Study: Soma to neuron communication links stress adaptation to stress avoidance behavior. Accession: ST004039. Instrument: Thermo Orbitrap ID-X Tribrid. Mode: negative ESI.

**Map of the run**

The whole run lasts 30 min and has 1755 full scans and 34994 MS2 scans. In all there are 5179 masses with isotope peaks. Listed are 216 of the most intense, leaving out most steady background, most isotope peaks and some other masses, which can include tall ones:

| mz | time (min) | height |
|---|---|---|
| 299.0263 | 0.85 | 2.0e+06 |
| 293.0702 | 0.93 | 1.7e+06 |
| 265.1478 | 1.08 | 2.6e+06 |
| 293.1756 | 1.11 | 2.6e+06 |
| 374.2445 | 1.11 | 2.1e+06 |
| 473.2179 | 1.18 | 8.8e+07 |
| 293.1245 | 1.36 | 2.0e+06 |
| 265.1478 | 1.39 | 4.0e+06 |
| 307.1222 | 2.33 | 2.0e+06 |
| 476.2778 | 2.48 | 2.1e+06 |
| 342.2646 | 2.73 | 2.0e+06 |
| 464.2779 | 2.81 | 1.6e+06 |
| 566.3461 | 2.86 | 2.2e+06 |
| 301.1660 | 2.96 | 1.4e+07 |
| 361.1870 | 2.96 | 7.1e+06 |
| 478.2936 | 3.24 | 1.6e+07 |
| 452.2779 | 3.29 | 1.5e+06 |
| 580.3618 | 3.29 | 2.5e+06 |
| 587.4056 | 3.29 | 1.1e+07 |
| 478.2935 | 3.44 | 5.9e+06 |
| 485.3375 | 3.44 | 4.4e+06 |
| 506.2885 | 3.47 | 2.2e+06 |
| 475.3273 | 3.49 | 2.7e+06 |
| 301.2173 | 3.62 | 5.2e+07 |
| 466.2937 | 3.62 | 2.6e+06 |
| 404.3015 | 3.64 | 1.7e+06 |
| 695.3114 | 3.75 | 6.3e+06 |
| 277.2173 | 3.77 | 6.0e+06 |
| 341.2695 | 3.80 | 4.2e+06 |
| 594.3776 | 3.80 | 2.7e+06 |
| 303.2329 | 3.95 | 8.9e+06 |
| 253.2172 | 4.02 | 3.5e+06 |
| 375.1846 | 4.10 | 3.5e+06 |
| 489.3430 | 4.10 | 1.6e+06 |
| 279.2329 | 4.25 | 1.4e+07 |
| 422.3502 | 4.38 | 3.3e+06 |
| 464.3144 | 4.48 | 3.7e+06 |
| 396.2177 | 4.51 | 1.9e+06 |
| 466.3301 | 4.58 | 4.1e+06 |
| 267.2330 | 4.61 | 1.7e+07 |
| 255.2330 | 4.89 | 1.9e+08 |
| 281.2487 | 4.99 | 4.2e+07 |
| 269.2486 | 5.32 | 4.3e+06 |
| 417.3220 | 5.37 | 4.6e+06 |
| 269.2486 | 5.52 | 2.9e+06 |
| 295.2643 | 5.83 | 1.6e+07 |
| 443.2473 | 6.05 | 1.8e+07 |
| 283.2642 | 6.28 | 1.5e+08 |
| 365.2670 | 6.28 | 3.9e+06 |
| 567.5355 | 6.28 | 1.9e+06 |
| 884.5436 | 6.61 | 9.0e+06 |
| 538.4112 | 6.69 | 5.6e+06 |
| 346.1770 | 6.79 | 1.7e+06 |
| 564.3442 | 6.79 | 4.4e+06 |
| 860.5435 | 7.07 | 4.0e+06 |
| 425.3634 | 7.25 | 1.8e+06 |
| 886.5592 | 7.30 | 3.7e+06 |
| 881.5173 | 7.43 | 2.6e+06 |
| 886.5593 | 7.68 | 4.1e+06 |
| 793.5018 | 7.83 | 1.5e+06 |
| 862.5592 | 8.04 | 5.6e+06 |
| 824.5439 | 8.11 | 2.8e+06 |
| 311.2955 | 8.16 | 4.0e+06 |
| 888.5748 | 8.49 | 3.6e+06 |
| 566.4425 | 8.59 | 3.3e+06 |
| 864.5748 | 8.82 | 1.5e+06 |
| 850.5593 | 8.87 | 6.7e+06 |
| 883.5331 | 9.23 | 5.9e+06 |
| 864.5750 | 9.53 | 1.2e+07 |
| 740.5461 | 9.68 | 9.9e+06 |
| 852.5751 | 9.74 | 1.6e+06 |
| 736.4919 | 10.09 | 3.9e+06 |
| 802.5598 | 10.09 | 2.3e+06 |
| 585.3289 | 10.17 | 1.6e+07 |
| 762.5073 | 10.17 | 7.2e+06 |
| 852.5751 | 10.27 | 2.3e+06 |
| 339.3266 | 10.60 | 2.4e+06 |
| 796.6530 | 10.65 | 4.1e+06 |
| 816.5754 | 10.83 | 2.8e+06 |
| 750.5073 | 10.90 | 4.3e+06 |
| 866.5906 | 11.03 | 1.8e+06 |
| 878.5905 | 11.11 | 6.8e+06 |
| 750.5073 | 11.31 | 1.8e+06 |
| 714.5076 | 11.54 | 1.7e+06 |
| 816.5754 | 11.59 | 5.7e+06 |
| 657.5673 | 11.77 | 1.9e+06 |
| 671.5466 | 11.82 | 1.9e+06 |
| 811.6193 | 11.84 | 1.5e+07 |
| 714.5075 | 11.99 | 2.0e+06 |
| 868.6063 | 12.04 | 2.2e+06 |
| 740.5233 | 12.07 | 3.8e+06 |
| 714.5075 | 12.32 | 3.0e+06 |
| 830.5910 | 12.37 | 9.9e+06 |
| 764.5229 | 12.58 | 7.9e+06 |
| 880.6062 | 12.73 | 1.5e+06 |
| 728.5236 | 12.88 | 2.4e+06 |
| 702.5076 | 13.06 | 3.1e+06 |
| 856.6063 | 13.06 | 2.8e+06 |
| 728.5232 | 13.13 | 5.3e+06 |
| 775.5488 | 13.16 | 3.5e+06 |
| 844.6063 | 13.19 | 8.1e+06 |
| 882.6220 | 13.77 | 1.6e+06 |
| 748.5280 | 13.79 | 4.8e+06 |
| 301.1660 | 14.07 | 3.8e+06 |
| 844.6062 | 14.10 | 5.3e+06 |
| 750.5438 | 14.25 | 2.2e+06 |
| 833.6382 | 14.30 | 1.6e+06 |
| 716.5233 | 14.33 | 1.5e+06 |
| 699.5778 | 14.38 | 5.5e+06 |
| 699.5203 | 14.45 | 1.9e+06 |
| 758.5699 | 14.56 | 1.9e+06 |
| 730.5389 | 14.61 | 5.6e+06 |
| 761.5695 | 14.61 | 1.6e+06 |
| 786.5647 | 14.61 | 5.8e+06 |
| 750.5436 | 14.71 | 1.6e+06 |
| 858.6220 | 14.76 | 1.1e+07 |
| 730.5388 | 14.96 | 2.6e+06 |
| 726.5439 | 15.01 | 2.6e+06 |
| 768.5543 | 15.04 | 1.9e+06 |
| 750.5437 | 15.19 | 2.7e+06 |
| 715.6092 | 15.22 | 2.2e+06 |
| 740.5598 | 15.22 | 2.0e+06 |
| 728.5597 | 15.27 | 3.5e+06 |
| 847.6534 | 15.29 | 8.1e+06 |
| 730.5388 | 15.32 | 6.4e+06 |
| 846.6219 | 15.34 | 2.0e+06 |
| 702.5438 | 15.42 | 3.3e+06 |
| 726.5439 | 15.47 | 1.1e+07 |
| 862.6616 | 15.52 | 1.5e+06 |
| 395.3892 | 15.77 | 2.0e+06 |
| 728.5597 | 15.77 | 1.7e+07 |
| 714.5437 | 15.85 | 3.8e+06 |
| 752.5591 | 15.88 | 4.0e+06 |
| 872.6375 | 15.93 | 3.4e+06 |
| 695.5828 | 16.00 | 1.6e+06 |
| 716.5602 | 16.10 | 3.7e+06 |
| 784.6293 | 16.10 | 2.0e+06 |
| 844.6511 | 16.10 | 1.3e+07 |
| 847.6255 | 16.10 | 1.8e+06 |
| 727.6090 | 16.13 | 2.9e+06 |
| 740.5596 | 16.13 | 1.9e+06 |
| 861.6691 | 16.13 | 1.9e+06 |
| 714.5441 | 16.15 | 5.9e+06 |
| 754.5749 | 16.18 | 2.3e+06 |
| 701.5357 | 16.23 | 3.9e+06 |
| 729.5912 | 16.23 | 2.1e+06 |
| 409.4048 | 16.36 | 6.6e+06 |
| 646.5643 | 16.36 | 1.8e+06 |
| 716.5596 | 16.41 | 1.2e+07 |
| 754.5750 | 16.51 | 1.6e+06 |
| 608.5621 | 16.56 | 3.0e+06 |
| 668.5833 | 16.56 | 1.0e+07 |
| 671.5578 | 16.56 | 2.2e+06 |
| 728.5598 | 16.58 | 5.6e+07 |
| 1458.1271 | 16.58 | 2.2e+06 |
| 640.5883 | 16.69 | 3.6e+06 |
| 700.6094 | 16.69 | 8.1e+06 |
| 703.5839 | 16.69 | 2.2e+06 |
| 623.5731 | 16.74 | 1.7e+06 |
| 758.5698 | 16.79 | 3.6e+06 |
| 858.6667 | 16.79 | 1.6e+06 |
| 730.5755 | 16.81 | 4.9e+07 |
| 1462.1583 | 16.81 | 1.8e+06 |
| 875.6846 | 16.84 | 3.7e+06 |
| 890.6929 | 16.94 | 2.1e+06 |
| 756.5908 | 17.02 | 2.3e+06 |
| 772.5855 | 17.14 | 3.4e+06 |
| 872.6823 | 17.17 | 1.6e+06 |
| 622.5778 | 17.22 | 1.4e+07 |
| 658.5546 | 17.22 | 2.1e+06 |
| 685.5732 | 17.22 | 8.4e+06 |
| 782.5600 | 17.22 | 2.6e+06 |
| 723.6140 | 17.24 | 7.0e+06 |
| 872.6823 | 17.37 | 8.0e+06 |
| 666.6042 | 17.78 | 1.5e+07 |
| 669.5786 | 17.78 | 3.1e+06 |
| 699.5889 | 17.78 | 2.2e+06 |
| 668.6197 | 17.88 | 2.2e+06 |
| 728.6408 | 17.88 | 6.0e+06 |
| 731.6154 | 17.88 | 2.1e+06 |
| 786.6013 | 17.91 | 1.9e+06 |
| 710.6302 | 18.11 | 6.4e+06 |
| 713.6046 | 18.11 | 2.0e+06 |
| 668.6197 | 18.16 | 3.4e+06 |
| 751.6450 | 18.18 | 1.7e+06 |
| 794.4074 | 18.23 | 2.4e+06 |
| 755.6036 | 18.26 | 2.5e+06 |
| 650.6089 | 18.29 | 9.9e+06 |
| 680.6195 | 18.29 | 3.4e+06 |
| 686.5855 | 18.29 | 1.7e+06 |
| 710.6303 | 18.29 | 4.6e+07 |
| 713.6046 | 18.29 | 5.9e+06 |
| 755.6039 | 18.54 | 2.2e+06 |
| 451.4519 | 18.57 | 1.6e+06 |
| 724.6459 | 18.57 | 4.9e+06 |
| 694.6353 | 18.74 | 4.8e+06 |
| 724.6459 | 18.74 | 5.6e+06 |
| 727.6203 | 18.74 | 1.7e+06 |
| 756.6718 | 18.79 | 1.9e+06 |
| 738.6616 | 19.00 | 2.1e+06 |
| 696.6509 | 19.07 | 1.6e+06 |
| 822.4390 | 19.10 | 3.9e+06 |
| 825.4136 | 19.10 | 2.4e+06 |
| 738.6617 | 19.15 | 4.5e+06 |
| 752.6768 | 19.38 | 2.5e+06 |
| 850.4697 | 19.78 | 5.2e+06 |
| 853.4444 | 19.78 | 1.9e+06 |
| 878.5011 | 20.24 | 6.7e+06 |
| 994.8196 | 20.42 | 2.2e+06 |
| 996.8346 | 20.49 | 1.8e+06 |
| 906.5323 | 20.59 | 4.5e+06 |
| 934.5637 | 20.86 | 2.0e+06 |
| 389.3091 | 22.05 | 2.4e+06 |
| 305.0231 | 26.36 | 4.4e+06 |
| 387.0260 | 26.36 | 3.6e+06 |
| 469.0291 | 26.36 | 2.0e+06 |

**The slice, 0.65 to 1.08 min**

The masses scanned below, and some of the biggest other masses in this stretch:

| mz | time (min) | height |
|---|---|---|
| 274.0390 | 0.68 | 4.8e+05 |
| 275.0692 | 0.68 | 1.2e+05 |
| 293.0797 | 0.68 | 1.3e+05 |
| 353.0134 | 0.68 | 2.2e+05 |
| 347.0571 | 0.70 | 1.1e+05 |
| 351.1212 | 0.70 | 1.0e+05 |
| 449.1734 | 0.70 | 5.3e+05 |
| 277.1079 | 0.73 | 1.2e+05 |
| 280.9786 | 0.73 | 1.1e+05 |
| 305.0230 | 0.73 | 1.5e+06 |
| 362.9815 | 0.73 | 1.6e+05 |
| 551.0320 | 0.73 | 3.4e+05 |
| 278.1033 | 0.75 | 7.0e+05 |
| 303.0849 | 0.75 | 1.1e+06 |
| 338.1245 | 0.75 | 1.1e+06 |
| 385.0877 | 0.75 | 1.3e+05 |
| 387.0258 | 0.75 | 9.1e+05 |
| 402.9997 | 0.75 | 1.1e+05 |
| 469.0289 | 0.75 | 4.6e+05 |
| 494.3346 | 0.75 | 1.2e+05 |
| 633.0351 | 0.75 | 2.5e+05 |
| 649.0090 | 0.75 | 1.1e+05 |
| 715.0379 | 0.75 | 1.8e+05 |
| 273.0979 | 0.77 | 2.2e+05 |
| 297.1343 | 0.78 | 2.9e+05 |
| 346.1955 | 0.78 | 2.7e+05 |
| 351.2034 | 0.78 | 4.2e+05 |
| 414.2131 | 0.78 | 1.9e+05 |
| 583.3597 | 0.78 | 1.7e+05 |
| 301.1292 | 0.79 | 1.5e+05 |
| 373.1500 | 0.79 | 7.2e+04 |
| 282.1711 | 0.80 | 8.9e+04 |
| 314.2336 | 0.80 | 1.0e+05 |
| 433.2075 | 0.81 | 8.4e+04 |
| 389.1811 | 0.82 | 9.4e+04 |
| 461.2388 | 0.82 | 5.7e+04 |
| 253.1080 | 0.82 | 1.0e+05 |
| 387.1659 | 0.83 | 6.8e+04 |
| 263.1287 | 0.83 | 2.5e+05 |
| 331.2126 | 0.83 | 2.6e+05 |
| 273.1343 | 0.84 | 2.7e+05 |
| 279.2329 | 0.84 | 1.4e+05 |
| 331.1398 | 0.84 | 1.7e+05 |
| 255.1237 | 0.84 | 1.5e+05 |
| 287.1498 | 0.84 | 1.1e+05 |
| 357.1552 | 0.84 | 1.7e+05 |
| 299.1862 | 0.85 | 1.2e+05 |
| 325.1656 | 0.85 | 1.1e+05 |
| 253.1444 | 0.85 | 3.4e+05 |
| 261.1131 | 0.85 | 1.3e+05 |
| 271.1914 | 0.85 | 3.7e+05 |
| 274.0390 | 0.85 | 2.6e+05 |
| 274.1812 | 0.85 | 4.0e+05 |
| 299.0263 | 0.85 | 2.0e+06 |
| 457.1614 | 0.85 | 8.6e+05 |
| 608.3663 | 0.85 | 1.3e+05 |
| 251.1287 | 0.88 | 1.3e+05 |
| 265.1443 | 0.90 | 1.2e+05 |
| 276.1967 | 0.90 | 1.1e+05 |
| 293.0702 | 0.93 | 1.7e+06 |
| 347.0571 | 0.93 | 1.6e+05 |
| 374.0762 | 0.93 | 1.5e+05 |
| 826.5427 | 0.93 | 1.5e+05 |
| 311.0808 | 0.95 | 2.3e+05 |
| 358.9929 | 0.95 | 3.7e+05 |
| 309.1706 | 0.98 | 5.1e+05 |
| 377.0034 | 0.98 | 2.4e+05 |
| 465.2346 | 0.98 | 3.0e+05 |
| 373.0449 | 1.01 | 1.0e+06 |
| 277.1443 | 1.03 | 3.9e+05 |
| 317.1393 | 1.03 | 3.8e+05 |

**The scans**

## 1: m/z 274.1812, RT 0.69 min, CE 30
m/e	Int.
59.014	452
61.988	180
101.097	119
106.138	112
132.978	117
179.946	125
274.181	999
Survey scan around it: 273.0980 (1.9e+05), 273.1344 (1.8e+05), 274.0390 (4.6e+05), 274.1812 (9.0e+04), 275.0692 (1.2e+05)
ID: Ion formula probably C17H24NO2-. This scan alone may not settle the call. The spectrum may be mixed.

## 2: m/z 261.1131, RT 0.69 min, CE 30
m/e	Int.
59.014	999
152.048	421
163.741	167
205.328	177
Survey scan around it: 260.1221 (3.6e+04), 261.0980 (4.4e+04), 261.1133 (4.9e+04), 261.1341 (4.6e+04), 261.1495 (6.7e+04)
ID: C15H17O4-; most likely C15H18O4 as [M-H]-. No structure assigned. The spectrum may be mixed.

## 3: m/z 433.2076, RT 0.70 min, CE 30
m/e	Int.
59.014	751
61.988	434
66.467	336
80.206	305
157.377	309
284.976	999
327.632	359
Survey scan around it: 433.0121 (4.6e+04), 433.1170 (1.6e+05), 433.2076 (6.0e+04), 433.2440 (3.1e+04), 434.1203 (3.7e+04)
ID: Ion formula probably C20H33O10-. This scan alone may not settle the call. Some main peaks are unassigned, so the spectrum may be mixed. The spectrum may be mixed.

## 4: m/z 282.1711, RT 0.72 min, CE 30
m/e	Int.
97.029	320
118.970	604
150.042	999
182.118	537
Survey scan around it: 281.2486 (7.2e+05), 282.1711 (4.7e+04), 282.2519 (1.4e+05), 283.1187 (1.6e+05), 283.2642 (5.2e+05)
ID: Ion formula probably C15H24NO4-. This scan alone may not settle the call. The spectrum may be mixed.

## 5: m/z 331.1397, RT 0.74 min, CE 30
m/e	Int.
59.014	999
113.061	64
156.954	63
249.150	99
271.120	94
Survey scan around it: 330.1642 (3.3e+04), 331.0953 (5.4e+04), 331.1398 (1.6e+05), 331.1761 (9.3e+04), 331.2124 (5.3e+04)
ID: Assigned product ions: 113.061 C6H9O2-, 59.014 C2H3O2-. Composition C15H23O8-; not identified further.

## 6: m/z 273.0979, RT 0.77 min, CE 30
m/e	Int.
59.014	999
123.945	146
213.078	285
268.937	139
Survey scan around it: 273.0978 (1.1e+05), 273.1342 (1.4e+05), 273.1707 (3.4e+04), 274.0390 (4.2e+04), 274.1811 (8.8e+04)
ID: Assigned product ions: 213.078 C10H13O5-, 59.014 C2H3O2-. Composition C12H17O7-; not identified further.

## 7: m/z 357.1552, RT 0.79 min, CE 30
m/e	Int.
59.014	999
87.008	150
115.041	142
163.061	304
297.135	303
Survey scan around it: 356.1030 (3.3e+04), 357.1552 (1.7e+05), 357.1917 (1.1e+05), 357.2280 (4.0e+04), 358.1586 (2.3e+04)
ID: Peaks explained: 297.135 C15H21O6-, 163.061 C6H11O5-, 115.041 C5H7O3-, 87.008 C3H3O3-, 59.014 C2H3O2-. Composition C17H25O8-; not identified further.

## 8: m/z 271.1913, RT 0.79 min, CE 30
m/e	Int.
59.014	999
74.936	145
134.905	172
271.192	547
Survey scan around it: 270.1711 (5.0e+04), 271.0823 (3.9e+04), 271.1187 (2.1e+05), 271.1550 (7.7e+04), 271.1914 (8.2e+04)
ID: Composition C15H27O4-; not identified further.

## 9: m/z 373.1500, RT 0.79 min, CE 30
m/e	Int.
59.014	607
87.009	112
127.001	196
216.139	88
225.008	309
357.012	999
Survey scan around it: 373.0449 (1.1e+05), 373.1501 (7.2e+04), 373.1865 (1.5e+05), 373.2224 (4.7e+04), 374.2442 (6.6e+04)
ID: Ion formula probably C17H25O9-. This scan alone may not settle the call. Some main peaks are unassigned, so the spectrum may be mixed. The spectrum may be mixed.

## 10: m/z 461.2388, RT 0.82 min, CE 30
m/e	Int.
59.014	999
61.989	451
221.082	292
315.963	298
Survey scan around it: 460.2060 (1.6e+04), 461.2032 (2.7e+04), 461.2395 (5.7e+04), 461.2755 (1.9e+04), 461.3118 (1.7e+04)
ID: Assigned product ions: 221.082 C12H13O4-, 59.014 C2H3O2-. Ion formula probably C22H37O10-. The spectrum may be mixed.

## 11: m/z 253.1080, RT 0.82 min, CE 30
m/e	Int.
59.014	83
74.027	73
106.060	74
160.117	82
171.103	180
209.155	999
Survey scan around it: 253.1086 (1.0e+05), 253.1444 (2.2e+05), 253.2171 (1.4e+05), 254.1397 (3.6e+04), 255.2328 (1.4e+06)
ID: Composition C13H17O5-; not identified further. Another ion of the same compound would help confirm this. The spectrum may be mixed.

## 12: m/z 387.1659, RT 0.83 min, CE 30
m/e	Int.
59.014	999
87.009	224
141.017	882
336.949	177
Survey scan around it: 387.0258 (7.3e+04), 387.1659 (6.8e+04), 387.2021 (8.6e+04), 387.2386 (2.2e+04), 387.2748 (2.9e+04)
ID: Ion formula probably C18H27O9-. This scan alone may not settle the call. The spectrum may be mixed.

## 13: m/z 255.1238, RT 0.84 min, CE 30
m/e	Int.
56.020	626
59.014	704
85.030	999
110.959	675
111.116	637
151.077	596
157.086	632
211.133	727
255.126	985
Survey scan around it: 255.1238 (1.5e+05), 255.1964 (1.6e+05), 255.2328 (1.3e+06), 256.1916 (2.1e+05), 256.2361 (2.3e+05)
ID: Peaks explained: 85.030 C4H5O2-, 59.014 C2H3O2-. Ion formula probably C13H19O5-. The spectrum may be mixed.

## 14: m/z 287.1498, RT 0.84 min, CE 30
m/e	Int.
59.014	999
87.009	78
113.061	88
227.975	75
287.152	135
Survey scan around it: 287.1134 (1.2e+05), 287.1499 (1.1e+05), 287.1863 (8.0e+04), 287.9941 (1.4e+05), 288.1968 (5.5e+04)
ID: Fragment formulas: 113.061 C6H9O2-, 87.009 C3H3O3-, 59.014 C2H3O2-. Ion formula probably C14H23O6-. The spectrum may be mixed.

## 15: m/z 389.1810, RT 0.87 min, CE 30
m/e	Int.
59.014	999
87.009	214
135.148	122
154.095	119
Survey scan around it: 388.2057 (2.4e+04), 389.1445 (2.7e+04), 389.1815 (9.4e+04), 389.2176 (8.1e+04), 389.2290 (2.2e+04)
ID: Fragment formulas: 87.009 C3H3O3-, 59.014 C2H3O2-. Composition C18H29O9-; not identified further.

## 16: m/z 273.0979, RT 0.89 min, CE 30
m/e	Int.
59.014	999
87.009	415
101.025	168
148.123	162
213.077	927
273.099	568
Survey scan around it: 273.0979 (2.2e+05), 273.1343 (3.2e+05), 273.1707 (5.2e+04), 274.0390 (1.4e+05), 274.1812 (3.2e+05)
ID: Assigned ions: 213.077 C10H13O5-, 59.014 C2H3O2-. Composition C12H17O7-; not identified further.

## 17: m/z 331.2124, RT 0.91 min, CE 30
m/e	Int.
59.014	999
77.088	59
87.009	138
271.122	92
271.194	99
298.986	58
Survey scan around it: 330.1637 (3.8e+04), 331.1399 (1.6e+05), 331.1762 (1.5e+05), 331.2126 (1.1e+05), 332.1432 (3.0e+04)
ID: Fragment formulas: 87.009 C3H3O3-, 59.014 C2H3O2-. Composition C17H31O6-; not identified further.

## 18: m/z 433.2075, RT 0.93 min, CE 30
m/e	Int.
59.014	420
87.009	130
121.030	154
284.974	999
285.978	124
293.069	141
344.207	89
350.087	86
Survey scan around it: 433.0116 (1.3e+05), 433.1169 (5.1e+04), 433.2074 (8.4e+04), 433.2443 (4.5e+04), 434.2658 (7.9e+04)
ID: Ion formula probably C20H33O10-. This scan alone may not settle the call. Some main peaks are unassigned, so the spectrum may be mixed. The spectrum may be mixed.

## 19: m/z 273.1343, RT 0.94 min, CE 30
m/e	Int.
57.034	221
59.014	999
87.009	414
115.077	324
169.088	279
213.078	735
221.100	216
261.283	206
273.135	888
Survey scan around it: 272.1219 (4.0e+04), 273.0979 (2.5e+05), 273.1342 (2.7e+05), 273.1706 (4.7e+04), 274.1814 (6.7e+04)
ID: Peaks explained: 213.078 C10H13O5-, 115.077 C6H11O2-, 87.009 C3H3O3-, 59.014 C2H3O2-, 57.034 C3H5O-. Composition C13H21O6-; not identified further.

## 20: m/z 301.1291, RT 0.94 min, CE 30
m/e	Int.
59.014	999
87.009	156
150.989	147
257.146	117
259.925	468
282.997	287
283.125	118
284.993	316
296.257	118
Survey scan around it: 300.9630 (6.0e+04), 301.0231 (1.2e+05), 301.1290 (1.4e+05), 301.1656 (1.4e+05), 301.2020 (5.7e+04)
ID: Ion formula probably C14H21O7-. This scan alone may not settle the call. The spectrum may be mixed.

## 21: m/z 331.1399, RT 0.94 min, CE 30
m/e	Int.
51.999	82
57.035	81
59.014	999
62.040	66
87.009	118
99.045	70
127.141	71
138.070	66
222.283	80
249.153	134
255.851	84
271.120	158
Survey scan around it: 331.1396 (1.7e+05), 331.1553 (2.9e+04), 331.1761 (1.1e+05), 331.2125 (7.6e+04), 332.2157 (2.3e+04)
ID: Composition C15H23O8-; not identified further. This scan alone may not settle the call. The spectrum may be mixed.

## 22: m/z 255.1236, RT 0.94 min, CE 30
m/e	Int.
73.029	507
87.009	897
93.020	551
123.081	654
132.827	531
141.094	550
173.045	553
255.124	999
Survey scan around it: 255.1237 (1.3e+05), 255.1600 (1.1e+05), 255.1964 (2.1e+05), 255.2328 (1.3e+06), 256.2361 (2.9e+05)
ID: Mass differences fit C5H8O4 to 123.081. Fragments: 173.045 C7H9O5-, 123.081 C8H11O-, 87.009 C3H3O3-. Ion formula probably C13H19O5-. The spectrum may be mixed.

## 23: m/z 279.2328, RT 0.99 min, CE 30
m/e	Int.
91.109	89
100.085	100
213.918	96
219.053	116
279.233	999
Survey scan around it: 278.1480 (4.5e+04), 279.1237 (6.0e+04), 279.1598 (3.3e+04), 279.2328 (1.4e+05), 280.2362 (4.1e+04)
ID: Ion formula probably C18H31O2-. This scan alone may not settle the call. The spectrum may be mixed.

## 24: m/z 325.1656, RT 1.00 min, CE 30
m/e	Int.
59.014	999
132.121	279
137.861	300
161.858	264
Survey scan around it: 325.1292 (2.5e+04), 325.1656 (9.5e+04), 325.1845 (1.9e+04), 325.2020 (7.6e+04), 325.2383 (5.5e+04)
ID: Ion formula probably C17H25O6-. The spectrum may be mixed.

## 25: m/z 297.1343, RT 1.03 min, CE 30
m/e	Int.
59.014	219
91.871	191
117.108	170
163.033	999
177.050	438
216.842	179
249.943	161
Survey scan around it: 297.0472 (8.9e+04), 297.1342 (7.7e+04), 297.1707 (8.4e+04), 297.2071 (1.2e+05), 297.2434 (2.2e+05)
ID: Composition C15H21O6-; not identified further. This scan alone may not settle the call. The spectrum may be mixed.

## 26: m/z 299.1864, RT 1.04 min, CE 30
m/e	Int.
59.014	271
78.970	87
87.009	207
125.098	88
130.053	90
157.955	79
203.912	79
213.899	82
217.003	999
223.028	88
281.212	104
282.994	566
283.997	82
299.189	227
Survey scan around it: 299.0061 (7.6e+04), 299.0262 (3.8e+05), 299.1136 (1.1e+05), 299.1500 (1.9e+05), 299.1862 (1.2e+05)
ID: Ion formula probably C16H27O5-. Another ion of the same compound would help confirm this. The spectrum may be mixed.

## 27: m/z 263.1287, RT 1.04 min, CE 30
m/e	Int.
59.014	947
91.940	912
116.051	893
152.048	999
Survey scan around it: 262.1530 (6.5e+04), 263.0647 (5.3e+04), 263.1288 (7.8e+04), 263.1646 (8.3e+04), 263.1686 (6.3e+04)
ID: Ion formula probably C15H19O4-. The spectrum may be mixed.

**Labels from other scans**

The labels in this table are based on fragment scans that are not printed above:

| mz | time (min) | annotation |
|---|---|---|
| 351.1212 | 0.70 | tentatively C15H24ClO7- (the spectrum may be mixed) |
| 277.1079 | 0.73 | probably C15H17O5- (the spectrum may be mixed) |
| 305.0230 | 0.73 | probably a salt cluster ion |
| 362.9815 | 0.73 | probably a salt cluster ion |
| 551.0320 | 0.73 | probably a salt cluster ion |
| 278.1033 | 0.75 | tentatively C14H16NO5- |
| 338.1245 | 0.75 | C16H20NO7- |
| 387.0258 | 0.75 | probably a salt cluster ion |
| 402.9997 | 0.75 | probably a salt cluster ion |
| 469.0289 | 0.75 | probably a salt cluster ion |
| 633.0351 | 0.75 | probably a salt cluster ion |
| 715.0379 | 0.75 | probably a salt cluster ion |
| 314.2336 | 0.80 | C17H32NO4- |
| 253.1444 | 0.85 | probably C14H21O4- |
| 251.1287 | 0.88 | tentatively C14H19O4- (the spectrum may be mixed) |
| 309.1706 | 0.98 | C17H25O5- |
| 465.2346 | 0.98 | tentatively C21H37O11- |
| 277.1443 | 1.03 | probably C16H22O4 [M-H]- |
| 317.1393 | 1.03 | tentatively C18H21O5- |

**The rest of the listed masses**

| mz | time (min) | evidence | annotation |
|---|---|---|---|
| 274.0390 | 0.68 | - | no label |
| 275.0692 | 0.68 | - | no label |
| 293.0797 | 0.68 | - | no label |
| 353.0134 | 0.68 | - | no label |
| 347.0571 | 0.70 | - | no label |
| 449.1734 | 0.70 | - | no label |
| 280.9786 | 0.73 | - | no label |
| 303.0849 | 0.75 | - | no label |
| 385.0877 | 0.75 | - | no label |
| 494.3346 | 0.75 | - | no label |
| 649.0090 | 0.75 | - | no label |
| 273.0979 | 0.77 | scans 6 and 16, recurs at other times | C12H17O7- (perhaps background, or a peak's tail) |
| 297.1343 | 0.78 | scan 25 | probably C15H21O6- (the spectrum may be mixed) |
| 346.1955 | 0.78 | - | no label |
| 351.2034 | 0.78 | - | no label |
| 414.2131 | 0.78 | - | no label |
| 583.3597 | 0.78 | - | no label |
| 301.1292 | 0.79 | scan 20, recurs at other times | tentatively C14H21O7- (the spectrum may be mixed) (perhaps background, or a peak's tail) |
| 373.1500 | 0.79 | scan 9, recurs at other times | tentatively C17H25O9- (the spectrum may be mixed) (perhaps background, or a peak's tail) |
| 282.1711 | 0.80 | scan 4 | tentatively C15H24NO4- (the spectrum may be mixed) |
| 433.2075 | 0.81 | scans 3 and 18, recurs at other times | tentatively C20H33O10- (the spectrum may be mixed) (perhaps background, or a peak's tail) |
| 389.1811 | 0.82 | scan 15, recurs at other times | C18H29O9- (perhaps background, or a peak's tail) |
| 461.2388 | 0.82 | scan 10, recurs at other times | tentatively C22H37O10- (the spectrum may be mixed) (perhaps background, or a peak's tail) |
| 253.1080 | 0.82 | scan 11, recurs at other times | probably C13H17O5- (the spectrum may be mixed) (perhaps background, or a peak's tail) |
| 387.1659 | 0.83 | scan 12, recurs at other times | tentatively C18H27O9- (the spectrum may be mixed) (perhaps background, or a peak's tail) |
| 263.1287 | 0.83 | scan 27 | tentatively C15H19O4- (the spectrum may be mixed) |
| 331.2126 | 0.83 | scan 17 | C17H31O6- |
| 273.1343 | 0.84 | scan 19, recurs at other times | C13H21O6- (perhaps background, or a peak's tail) |
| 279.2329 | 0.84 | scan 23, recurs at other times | tentatively C18H31O2- (the spectrum may be mixed) (perhaps background, or a peak's tail) |
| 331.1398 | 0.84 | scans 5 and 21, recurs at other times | C15H23O8- (perhaps background, or a peak's tail) |
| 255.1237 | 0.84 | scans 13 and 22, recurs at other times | tentatively C13H19O5- (the spectrum may be mixed) (perhaps background, or a peak's tail) |
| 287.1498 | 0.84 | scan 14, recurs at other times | tentatively C14H23O6- (the spectrum may be mixed) (perhaps background, or a peak's tail) |
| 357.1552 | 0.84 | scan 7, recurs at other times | C17H25O8- (perhaps background, or a peak's tail) |
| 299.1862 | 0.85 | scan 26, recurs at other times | tentatively C16H27O5- (the spectrum may be mixed) (perhaps background, or a peak's tail) |
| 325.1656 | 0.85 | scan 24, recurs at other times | tentatively C17H25O6- (the spectrum may be mixed) (perhaps background, or a peak's tail) |
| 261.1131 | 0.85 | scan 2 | probably C15H18O4 [M-H]- (the spectrum may be mixed) |
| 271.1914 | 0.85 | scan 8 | C15H27O4- |
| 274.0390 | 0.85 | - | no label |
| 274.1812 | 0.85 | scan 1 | tentatively C17H24NO2- (the spectrum may be mixed) |
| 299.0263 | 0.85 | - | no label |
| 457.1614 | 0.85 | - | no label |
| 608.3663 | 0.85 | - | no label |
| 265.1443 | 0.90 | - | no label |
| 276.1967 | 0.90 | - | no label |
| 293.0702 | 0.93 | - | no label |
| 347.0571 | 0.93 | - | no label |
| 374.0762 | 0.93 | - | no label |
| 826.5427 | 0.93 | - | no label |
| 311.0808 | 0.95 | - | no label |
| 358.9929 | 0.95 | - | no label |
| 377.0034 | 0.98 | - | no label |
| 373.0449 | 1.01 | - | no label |